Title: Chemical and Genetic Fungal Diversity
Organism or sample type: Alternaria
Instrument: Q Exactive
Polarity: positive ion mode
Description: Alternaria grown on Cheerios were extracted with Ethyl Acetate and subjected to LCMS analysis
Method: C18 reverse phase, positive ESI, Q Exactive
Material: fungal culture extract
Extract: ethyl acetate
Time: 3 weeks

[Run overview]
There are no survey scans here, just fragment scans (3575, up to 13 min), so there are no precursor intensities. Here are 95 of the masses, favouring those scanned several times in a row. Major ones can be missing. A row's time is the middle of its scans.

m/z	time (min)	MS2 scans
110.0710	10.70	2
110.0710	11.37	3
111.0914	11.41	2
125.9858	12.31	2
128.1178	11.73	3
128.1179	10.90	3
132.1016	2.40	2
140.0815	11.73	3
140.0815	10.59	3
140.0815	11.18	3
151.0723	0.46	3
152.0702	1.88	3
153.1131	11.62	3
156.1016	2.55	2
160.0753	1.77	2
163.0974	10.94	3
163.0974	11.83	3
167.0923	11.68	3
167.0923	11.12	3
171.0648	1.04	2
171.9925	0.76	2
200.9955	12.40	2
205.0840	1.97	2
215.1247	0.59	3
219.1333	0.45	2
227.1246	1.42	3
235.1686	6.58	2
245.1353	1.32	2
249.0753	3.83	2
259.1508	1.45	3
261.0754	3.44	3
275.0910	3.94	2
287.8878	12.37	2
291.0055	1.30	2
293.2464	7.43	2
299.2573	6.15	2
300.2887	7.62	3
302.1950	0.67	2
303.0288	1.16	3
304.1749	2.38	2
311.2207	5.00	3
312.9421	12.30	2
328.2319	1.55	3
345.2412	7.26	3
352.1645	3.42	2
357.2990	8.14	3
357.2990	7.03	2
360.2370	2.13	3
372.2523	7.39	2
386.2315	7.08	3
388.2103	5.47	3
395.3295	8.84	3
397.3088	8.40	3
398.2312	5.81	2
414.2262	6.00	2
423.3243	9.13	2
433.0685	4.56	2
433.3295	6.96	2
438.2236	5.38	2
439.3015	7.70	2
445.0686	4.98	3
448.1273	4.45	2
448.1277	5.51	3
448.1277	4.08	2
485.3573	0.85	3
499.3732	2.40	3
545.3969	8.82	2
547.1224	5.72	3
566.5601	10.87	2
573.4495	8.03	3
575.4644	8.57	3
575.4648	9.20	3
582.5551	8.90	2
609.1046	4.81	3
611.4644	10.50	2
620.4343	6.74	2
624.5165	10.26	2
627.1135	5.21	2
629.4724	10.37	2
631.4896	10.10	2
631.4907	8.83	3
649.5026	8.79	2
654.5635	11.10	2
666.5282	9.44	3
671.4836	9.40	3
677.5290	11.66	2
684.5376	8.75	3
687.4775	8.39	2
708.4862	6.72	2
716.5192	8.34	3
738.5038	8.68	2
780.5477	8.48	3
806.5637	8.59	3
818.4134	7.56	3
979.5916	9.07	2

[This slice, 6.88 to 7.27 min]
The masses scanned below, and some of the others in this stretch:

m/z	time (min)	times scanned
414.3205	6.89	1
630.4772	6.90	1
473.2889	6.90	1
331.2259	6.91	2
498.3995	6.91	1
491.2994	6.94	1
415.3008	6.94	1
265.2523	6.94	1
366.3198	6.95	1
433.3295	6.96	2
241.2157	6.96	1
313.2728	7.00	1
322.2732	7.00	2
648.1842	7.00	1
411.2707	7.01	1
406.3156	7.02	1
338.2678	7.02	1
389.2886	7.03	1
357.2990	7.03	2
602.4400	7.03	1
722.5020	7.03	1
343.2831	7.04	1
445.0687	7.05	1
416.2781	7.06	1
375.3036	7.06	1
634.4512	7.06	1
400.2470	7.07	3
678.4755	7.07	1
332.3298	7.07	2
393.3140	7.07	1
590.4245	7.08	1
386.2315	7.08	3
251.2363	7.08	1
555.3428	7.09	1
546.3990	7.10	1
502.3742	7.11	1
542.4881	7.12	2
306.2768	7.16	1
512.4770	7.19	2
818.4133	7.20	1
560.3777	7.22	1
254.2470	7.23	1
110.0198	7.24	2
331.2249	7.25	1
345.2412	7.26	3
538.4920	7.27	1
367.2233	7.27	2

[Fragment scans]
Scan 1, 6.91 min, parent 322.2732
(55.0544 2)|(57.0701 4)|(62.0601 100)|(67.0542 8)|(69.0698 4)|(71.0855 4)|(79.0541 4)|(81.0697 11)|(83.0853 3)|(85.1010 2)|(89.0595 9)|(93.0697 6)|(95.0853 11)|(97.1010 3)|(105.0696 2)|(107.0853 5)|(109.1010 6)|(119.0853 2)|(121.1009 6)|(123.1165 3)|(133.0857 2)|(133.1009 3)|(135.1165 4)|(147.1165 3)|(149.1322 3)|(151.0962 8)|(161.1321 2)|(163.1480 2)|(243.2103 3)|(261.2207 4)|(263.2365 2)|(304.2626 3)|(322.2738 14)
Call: The ion is C20H36NO2+. (p = 1.00). Likely class: Organonitrogen compounds.
Peak assignments:
- 57.0701 C4H9+
- 62.0601 C2H8NO+
- 67.0542 C5H7+
- 79.0541 C6H7+
- 81.0697 C6H9+
- 93.0697 C7H9+
- 95.0853 C7H11+
- 107.0853 C8H11+
- 109.1010 C8H13+
- 135.1165 C10H15+
- 322.2738 C20H36NO2+ precursor

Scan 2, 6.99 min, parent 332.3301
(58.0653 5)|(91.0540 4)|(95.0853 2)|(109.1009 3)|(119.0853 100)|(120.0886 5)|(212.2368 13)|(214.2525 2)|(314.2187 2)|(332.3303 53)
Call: Likely dodecyl-[(4-ethylphenyl)methyl]-dimethylazanium, CCCCCCCCCCCC[N+](C)(C)Cc1ccc(CC)cc1 or a close isomer (C23H42N, [M]+). (p = 0.71). Likely class: Benzene and substituted derivatives.
Peak assignments:
- 58.0653 C3H8N+
- 119.0853 C9H11+
- 212.2368 C14H30N+
- 332.3303 C23H42N+ precursor

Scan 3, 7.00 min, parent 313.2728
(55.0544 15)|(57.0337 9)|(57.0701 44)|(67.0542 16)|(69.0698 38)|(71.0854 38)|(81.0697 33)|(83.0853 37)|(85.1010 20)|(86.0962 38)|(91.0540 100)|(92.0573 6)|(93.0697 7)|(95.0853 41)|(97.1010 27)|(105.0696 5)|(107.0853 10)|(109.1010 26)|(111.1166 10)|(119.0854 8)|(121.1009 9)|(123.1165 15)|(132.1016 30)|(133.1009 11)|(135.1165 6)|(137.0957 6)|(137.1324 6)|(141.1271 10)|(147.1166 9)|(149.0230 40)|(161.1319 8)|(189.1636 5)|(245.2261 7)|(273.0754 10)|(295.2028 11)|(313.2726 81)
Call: Low-mass fragments fit 141.1271 C9H17O+, 137.1324 C10H17+, 123.1165 C9H15+, 111.1166 C8H15+, 109.1010 C8H13+, 107.0853 C8H11+, 105.0696 C8H9+, 97.1010 C7H13+, 95.0853 C7H11+, 93.0697 C7H9+, 91.0540 C7H7+, 86.0962 C5H12N+, 85.1010 C6H13+, 83.0853 C6H11+, 81.0697 C6H9+, 71.0854 C5H11+, 69.0698 C5H9+, 67.0542 C5H7+, 57.0701 C4H9+, 57.0337 C3H5O+, 55.0544 C4H7+. No confident formula. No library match.

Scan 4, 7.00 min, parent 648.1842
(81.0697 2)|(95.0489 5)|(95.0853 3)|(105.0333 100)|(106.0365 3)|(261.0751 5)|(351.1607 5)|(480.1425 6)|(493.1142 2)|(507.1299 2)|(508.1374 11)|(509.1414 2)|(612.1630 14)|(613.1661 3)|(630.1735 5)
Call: Precursor loses 2 H2O to 612.1630. Formula candidates: C23H35N3NaO17+ 0.11. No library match.

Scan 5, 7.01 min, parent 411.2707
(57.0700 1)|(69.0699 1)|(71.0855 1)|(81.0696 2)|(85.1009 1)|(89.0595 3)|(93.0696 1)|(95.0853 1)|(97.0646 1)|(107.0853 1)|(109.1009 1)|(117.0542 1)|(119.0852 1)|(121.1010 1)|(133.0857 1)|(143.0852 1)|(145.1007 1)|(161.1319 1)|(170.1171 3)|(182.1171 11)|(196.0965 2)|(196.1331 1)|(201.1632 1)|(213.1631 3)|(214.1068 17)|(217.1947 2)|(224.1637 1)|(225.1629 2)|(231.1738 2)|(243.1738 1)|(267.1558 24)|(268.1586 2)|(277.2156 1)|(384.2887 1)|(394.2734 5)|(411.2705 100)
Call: The ion is C21H40NaO6+. This ion alone may not settle the call.

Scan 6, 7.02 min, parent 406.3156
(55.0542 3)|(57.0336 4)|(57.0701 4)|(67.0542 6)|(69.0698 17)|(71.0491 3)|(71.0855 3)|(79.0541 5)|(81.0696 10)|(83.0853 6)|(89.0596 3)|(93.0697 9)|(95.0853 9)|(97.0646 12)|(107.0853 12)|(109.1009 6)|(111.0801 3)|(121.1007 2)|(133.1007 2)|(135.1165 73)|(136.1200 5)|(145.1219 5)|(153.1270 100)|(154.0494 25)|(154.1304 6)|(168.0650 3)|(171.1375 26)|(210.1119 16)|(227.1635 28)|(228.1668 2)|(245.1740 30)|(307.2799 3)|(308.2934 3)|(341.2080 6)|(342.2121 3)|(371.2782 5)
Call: Best ion formula, uncertain: C21H44NO6+. This ion alone may not settle the call. (p = 0.71).
Peak assignments:
- 57.0336 C3H5O+
- 67.0542 C5H7+
- 69.0698 C5H9+
- 79.0541 C6H7+
- 81.0696 C6H9+
- 83.0853 C6H11+
- 93.0697 C7H9+
- 95.0853 C7H11+
- 97.0646 C6H9O+
- 107.0853 C8H11+
- 109.1009 C8H13+
- 135.1165 C10H15+
- 145.1219 C8H17O2+
- 153.1270 C10H17O+
- 154.0494 C7H8NO3+
- 171.1375 C10H19O2+
- 210.1119 C11H16NO3+
- 245.1740 C13H25O4+
- 371.2782 C21H39O5+ (loss of H2O + NH3)

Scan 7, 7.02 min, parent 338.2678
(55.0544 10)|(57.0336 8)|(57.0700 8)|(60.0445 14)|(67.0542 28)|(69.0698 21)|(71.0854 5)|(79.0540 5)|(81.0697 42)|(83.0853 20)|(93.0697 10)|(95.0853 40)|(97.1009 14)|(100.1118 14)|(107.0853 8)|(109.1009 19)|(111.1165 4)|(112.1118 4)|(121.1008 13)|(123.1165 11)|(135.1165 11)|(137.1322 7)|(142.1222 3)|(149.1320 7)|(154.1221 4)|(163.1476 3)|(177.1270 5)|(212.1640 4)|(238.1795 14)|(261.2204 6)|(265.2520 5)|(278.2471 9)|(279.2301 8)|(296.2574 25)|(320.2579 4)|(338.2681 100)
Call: The ion is C20H36NO3+. (p = 1.00).
Peak assignments:
- 55.0544 C4H7+
- 57.0336 C3H5O+
- 57.0700 C4H9+
- 60.0445 C2H6NO+
- 67.0542 C5H7+
- 69.0698 C5H9+
- 71.0854 C5H11+
- 79.0540 C6H7+
- 81.0697 C6H9+
- 83.0853 C6H11+
- 93.0697 C7H9+
- 95.0853 C7H11+
- 97.1009 C7H13+
- 100.1118 C6H14N+
- 107.0853 C8H11+
- 109.1009 C8H13+
- 111.1165 C8H15+
- 112.1118 C7H14N+
- 123.1165 C9H15+
- 135.1165 C10H15+
- 137.1322 C10H17+
- 142.1222 C8H16NO+
- 149.1320 C11H17+
- 154.1221 C9H16NO+
- 163.1476 C12H19+
- 177.1270 C12H17O+
- 212.1640 C12H22NO2+
- 238.1795 C14H24NO2+
- 261.2204 C18H29O+ (loss of C2H7NO2)
- 265.2520 C18H33O+ (loss of C2H3NO2)
- 278.2471 C18H32NO+ (loss of C2H4O2)
- 296.2574 C18H34NO2+ (loss of C2H2O)
- 320.2579 C20H34NO2+ (loss of H2O)
- 338.2681 C20H36NO3+ precursor

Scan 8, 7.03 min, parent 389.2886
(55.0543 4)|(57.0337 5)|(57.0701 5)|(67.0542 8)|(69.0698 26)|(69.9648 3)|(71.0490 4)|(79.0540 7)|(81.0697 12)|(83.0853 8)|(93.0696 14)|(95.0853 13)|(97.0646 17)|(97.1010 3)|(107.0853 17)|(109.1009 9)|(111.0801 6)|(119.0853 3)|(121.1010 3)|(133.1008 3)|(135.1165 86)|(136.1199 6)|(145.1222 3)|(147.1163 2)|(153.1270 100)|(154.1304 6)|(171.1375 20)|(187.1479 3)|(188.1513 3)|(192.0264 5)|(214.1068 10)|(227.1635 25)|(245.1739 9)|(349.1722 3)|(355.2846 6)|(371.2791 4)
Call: Best ion formula, uncertain: C21H41O6+.
Peak assignments:
- 57.0337 C3H5O+
- 57.0701 C4H9+
- 67.0542 C5H7+
- 69.0698 C5H9+
- 71.0490 C4H7O+
- 79.0540 C6H7+
- 81.0697 C6H9+
- 83.0853 C6H11+
- 93.0696 C7H9+
- 95.0853 C7H11+
- 97.0646 C6H9O+
- 107.0853 C8H11+
- 109.1009 C8H13+
- 111.0801 C7H11O+
- 135.1165 C10H15+
- 153.1270 C10H17O+
- 171.1375 C10H19O2+
- 227.1635 C13H23O3+
- 245.1739 C13H25O4+
- 371.2791 C21H39O5+ (loss of H2O)

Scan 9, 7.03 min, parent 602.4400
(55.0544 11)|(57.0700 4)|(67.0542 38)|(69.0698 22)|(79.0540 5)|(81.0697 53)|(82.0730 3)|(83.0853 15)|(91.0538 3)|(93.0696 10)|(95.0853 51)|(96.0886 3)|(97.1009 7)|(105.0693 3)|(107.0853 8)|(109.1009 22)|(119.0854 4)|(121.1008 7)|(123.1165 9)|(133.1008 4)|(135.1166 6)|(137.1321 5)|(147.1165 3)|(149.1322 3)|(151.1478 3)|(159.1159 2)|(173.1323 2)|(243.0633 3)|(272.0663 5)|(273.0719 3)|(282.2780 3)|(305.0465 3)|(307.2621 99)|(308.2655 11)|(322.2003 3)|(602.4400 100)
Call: Best ion formula, uncertain: C36H60NO6+. This ion alone may not settle the call. (p = 0.83).
Peak assignments:
- 55.0544 C4H7+
- 57.0700 C4H9+
- 67.0542 C5H7+
- 69.0698 C5H9+
- 79.0540 C6H7+
- 81.0697 C6H9+
- 83.0853 C6H11+
- 93.0696 C7H9+
- 95.0853 C7H11+
- 97.1009 C7H13+
- 107.0853 C8H11+
- 109.1009 C8H13+
- 123.1165 C9H15+
- 135.1166 C10H15+
- 137.1321 C10H17+
- 307.2621 C20H35O2+
- 602.4400 C36H60NO6+ precursor

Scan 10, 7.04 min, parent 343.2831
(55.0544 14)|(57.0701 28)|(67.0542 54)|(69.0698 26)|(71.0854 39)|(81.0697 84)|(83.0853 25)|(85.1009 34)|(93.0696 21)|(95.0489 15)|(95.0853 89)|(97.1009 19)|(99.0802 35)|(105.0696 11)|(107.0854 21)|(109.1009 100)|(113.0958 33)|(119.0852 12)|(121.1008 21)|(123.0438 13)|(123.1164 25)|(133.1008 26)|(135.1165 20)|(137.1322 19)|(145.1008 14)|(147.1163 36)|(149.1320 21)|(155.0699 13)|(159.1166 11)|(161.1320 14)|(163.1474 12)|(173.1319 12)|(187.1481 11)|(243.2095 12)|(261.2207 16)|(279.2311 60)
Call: A weak lead: FA 18:1;O2 ethyl ester, C20H38O4, [M+H]+. (p = 0.86).
Peak assignments:
- 55.0544 C4H7+
- 57.0701 C4H9+
- 67.0542 C5H7+
- 69.0698 C5H9+
- 71.0854 C5H11+
- 81.0697 C6H9+
- 83.0853 C6H11+
- 85.1009 C6H13+
- 93.0696 C7H9+
- 95.0489 C6H7O+
- 95.0853 C7H11+
- 97.1009 C7H13+
- 99.0802 C6H11O+
- 105.0696 C8H9+
- 107.0854 C8H11+
- 109.1009 C8H13+
- 113.0958 C7H13O+
- 119.0852 C9H11+
- 123.0438 C7H7O2+
- 123.1164 C9H15+
- 133.1008 C10H13+
- 135.1165 C10H15+
- 137.1322 C10H17+
- 145.1008 C11H13+
- 147.1163 C11H15+
- 149.1320 C11H17+
- 155.0699 C8H11O3+
- 159.1166 C12H15+
- 161.1320 C12H17+
- 163.1474 C12H19+
- 173.1319 C13H17+
- 187.1481 C14H19+
- 243.2095 C18H27+
- 261.2207 C18H29O+
- 279.2311 C18H31O2+

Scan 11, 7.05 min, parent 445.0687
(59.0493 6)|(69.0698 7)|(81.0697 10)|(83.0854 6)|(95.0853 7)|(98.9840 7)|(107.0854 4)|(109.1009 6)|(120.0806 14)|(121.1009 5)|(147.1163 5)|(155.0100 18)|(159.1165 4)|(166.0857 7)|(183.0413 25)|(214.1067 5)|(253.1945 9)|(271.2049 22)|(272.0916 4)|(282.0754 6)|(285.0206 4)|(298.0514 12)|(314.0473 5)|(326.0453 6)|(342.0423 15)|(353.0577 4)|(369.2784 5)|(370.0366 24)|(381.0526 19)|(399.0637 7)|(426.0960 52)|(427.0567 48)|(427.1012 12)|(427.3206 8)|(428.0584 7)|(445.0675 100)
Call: Ion C20H17N2O8S+, likely [M+H]+ of C20H16N2O8S; structure open.

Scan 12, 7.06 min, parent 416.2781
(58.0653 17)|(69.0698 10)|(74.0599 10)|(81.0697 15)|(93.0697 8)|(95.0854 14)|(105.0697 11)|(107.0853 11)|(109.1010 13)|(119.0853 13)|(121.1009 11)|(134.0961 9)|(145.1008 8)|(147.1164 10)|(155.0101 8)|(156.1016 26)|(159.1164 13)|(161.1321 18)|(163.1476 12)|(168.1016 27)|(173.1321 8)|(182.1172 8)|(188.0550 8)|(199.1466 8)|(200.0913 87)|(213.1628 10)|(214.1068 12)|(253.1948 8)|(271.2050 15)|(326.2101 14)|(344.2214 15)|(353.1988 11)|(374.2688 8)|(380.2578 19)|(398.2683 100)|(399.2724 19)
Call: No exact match. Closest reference: a known compound, CCC(C)c1c(O)c(C(=O)C2C3C(C)CC(C)CC3C=CC2C2(C)OC2C)c(O)n1C ([M+H]+ 430.2952), shifted by -14.0157 (-CH2). Formula C25H37NO4, [M+H]+. The link is tentative.
Peak assignments:
- 69.0698 C5H9+
- 81.0697 C6H9+
- 93.0697 C7H9+
- 95.0854 C7H11+
- 105.0697 C8H9+
- 107.0853 C8H11+
- 109.1010 C8H13+
- 119.0853 C9H11+
- 145.1008 C11H13+
- 147.1164 C11H15+
- 156.1016 C8H14NO2+
- 159.1164 C12H15+
- 161.1321 C12H17+
- 163.1476 C12H19+
- 168.1016 C9H14NO2+
- 182.1172 C10H16NO2+
- 200.0913 C9H14NO4+
- 213.1628 C16H21+
- 214.1068 C10H16NO4+
- 326.2101 C21H28NO2+ (loss of C4H10O2)
- 344.2214 C21H30NO3+ (loss of C4H8O)
- 374.2688 C23H36NO3+ (loss of C2H2O)
- 380.2578 C25H34NO2+ (loss of 2 H2O)
- 398.2683 C25H36NO3+ (loss of H2O)

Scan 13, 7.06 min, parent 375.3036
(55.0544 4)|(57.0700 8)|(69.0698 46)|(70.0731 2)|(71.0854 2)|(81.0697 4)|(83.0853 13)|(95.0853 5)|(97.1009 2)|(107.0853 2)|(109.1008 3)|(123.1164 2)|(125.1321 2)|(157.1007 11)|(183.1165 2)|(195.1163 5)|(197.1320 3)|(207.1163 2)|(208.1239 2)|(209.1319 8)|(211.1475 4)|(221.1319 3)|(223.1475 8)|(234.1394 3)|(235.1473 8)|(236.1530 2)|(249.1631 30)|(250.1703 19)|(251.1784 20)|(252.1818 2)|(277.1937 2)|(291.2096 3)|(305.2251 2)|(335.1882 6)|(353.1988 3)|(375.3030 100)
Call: The ion is C28H39+. (p = 1.00).
Peak assignments:
- 55.0544 C4H7+
- 57.0700 C4H9+
- 69.0698 C5H9+
- 81.0697 C6H9+
- 83.0853 C6H11+
- 95.0853 C7H11+
- 97.1009 C7H13+
- 107.0853 C8H11+
- 109.1008 C8H13+
- 125.1321 C9H17+
- 157.1007 C12H13+
- 183.1165 C14H15+
- 195.1163 C15H15+
- 197.1320 C15H17+
- 207.1163 C16H15+
- 209.1319 C16H17+
- 211.1475 C16H19+
- 221.1319 C17H17+
- 223.1475 C17H19+
- 235.1473 C18H19+
- 249.1631 C19H21+
- 250.1703 C19H22+•
- 251.1784 C19H23+
- 277.1937 C21H25+ (loss of C7H14)
- 291.2096 C22H27+ (loss of C6H12)
- 305.2251 C23H29+ (loss of C5H10)
- 375.3030 C28H39+ precursor

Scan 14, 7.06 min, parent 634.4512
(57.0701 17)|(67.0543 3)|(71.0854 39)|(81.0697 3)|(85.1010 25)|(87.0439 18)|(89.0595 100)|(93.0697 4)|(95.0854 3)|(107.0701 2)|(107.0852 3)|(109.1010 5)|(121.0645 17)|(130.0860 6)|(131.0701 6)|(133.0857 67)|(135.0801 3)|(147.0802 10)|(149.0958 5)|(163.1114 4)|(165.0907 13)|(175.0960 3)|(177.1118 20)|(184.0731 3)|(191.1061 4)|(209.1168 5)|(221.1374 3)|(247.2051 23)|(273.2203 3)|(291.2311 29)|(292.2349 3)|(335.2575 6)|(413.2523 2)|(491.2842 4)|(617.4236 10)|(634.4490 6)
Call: The ion is C33H64NO10+. (p = 1.00).
Peak assignments:
- 57.0701 C4H9+
- 71.0854 C5H11+
- 85.1010 C6H13+
- 87.0439 C4H7O2+
- 89.0595 C4H9O2+
- 109.1010 C8H13+
- 121.0645 C8H9O+
- 131.0701 C6H11O3+
- 133.0857 C6H13O3+
- 147.0802 C10H11O+
- 149.0958 C10H13O+
- 165.0907 C10H13O2+
- 177.1118 C8H17O4+
- 209.1168 C12H17O3+
- 247.2051 C17H27O+
- 291.2311 C19H31O2+
- 335.2575 C21H35O3+
- 491.2842 C24H43O10+
- 617.4236 C33H61O10+ (loss of NH3)
- 634.4490 C33H64NO10+ precursor

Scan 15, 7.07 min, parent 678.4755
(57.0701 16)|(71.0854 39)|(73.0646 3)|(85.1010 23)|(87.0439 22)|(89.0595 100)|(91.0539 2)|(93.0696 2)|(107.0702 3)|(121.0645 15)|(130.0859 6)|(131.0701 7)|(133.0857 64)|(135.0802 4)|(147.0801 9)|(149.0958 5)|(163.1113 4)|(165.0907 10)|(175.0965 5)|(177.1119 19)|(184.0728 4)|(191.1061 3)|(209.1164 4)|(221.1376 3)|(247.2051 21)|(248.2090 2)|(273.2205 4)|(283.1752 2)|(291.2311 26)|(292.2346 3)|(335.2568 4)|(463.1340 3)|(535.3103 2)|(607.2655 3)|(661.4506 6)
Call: The ion is C35H68NO11+. (p = 0.99).
Peak assignments:
- 57.0701 C4H9+
- 71.0854 C5H11+
- 85.1010 C6H13+
- 87.0439 C4H7O2+
- 89.0595 C4H9O2+
- 121.0645 C8H9O+
- 131.0701 C6H11O3+
- 133.0857 C6H13O3+
- 147.0801 C10H11O+
- 149.0958 C10H13O+
- 165.0907 C10H13O2+
- 175.0965 C8H15O4+
- 177.1119 C8H17O4+
- 247.2051 C17H27O+
- 291.2311 C19H31O2+
- 335.2568 C21H35O3+
- 661.4506 C35H65O11+ (loss of NH3)

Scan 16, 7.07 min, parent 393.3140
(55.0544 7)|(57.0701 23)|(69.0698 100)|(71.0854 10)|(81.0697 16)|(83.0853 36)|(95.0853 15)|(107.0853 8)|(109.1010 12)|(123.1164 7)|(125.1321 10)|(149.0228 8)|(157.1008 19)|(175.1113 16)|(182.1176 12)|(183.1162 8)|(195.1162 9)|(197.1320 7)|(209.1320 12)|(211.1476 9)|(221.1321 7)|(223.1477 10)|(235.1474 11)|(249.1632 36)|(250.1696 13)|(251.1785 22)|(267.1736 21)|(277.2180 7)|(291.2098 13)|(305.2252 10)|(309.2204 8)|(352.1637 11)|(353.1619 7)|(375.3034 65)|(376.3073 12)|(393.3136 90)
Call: The ion is C28H41O+. (p = 0.97).
Peak assignments:
- 55.0544 C4H7+
- 57.0701 C4H9+
- 69.0698 C5H9+
- 71.0854 C5H11+
- 81.0697 C6H9+
- 83.0853 C6H11+
- 95.0853 C7H11+
- 107.0853 C8H11+
- 109.1010 C8H13+
- 123.1164 C9H15+
- 125.1321 C9H17+
- 157.1008 C12H13+
- 175.1113 C12H15O+
- 183.1162 C14H15+
- 195.1162 C15H15+
- 197.1320 C15H17+
- 209.1320 C16H17+
- 211.1476 C16H19+
- 221.1321 C17H17+
- 223.1477 C17H19+
- 235.1474 C18H19+
- 249.1632 C19H21+
- 251.1785 C19H23+
- 267.1736 C19H23O+
- 291.2098 C22H27+
- 305.2252 C23H29+ (loss of C5H12O)
- 309.2204 C22H29O+ (loss of C6H12)
- 375.3034 C28H39+ (loss of H2O)
- 393.3136 C28H41O+ precursor

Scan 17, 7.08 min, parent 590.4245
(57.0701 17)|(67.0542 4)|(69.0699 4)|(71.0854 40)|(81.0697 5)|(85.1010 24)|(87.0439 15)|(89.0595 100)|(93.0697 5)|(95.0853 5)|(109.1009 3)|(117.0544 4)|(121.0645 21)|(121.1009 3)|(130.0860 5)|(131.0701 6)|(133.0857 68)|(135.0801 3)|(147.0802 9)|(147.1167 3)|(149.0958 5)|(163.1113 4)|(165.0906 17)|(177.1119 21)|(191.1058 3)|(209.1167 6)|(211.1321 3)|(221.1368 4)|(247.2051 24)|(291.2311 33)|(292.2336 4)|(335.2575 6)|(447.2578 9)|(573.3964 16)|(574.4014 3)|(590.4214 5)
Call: The ion is C31H60NO9+. (p = 1.00). Likely class: Phenol ethers.
Peak assignments:
- 57.0701 C4H9+
- 69.0699 C5H9+
- 71.0854 C5H11+
- 81.0697 C6H9+
- 85.1010 C6H13+
- 87.0439 C4H7O2+
- 93.0697 C7H9+
- 95.0853 C7H11+
- 121.0645 C8H9O+
- 131.0701 C6H11O3+
- 147.0802 C10H11O+
- 149.0958 C10H13O+
- 163.1113 C11H15O+
- 165.0906 C10H13O2+
- 209.1167 C12H17O3+
- 247.2051 C17H27O+
- 291.2311 C19H31O2+
- 447.2578 C22H39O9+
- 573.3964 C31H57O9+ (loss of NH3)
- 590.4214 C31H60NO9+ precursor

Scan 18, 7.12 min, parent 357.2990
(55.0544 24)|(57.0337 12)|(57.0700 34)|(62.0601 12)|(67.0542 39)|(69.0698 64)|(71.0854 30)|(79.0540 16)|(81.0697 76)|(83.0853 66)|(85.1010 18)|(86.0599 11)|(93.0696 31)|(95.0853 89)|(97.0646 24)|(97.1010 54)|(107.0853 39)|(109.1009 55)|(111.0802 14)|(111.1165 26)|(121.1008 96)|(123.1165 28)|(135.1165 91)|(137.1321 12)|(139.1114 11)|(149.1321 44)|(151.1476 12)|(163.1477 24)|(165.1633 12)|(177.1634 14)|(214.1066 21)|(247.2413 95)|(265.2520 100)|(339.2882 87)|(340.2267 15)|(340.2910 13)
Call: C21H40O4, seen as [M+H]+: MG 18:1. Double-bond position and branching are not determined. Belongs to monoacylglycerol.
Peak assignments:
- 55.0544 C4H7+
- 57.0337 C3H5O+
- 57.0700 C4H9+
- 67.0542 C5H7+
- 69.0698 C5H9+
- 71.0854 C5H11+
- 79.0540 C6H7+
- 81.0697 C6H9+
- 83.0853 C6H11+
- 85.1010 C6H13+
- 93.0696 C7H9+
- 95.0853 C7H11+
- 97.0646 C6H9O+
- 97.1010 C7H13+
- 107.0853 C8H11+
- 109.1009 C8H13+
- 111.0802 C7H11O+
- 111.1165 C8H15+
- 123.1165 C9H15+
- 135.1165 C10H15+
- 137.1321 C10H17+
- 139.1114 C9H15O+
- 149.1321 C11H17+
- 151.1476 C11H19+
- 163.1477 C12H19+
- 165.1633 C12H21+
- 177.1634 C13H21+
- 247.2413 C18H31+
- 265.2520 C18H33O+ (loss of C3H8O3)
- 339.2882 C21H39O3+ (loss of H2O)

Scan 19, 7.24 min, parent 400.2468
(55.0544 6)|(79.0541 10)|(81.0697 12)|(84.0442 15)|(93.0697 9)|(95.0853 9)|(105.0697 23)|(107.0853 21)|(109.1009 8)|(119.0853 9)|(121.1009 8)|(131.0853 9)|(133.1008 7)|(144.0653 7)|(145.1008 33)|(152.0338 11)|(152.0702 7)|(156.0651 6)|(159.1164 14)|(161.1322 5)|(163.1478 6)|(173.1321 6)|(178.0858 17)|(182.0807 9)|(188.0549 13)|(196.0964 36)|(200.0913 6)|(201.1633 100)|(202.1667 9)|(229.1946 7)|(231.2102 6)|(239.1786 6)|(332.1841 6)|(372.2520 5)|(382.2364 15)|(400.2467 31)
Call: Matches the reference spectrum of Altersetin. Formula C24H33NO4, ion [M+H]+, structure CC=CC=CC1C=CC2CC(C)CCC2C1(C)C(O)=C1C(=O)C(C(C)O)N=C1O. The spectrum does not separate it from CC=CC=CC1C=CC2CC(C)CCC2C1(C)C(=O)c1c(O)[nH]c(C(C)O)c1O. (Organoheterocyclic compounds / Pyrrolines).
Peak assignments:
- 79.0541 C6H7+
- 81.0697 C6H9+
- 84.0442 C4H6NO+
- 93.0697 C7H9+
- 95.0853 C7H11+
- 105.0697 C8H9+
- 107.0853 C8H11+
- 109.1009 C8H13+
- 119.0853 C9H11+
- 131.0853 C10H11+
- 133.1008 C10H13+
- 145.1008 C11H13+
- 152.0338 C7H6NO3+
- 152.0702 C8H10NO2+
- 156.0651 C7H10NO3+
- 159.1164 C12H15+
- 161.1322 C12H17+
- 163.1478 C12H19+
- 173.1321 C13H17+
- 178.0858 C10H12NO2+
- 182.0807 C9H12NO3+
- 196.0964 C10H14NO3+
- 201.1633 C15H21+
- 332.1841 C19H26NO4+ (loss of C5H8)
- 382.2364 C24H32NO3+ (loss of H2O)
- 400.2467 C24H34NO4+ precursor

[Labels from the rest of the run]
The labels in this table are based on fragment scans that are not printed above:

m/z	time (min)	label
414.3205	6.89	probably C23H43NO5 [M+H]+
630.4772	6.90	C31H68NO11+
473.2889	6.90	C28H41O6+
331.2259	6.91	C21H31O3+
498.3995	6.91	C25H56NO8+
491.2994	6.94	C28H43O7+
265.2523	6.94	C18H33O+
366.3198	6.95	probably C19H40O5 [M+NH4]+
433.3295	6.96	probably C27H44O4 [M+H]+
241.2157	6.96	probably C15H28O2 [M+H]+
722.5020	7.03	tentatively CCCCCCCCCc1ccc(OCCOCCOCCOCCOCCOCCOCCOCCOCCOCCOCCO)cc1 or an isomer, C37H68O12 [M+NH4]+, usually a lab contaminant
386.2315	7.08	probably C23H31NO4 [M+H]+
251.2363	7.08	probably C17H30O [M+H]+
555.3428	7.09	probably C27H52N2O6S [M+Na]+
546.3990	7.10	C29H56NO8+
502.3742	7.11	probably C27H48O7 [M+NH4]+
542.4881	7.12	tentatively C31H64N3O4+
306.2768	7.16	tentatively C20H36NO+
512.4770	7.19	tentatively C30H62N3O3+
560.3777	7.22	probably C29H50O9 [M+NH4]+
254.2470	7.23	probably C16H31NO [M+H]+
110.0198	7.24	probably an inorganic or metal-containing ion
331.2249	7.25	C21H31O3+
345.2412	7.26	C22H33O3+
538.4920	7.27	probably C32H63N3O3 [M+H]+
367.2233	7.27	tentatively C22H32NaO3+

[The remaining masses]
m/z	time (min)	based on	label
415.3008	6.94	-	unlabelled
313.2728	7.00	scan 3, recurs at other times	unlabelled (perhaps background, or a peak's tail)
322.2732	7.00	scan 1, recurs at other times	C20H36NO2+ (perhaps background, or a peak's tail)
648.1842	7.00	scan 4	unlabelled
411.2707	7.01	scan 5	probably C21H40NaO6+
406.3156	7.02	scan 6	tentatively C21H44NO6+
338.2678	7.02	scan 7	C20H36NO3+
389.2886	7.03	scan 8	tentatively C21H41O6+
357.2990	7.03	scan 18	putatively MG 18:1, C21H40O4 [M+H]+
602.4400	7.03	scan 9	tentatively C36H60NO6+
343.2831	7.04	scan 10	tentatively FA 18:1;O2 ethyl ester, C20H38O4 [M+H]+
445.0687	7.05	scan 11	probably C20H16N2O8S [M+H]+
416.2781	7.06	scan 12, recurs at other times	probably C25H37NO4 [M+H]+ (perhaps background, or a peak's tail)
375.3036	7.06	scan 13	C28H39+
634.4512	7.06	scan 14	C33H64NO10+
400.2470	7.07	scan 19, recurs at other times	putatively Altersetin or an isomer, C24H33NO4 [M+H]+ (perhaps background, or a peak's tail)
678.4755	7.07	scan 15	C35H68NO11+
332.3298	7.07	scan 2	likely dodecyl-[(4-ethylphenyl)methyl]-dimethylazanium or an isomer, C23H42N [M]+, usually a lab contaminant
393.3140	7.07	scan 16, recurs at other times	C28H41O+ (perhaps background, or a peak's tail)
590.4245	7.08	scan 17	C31H60NO9+
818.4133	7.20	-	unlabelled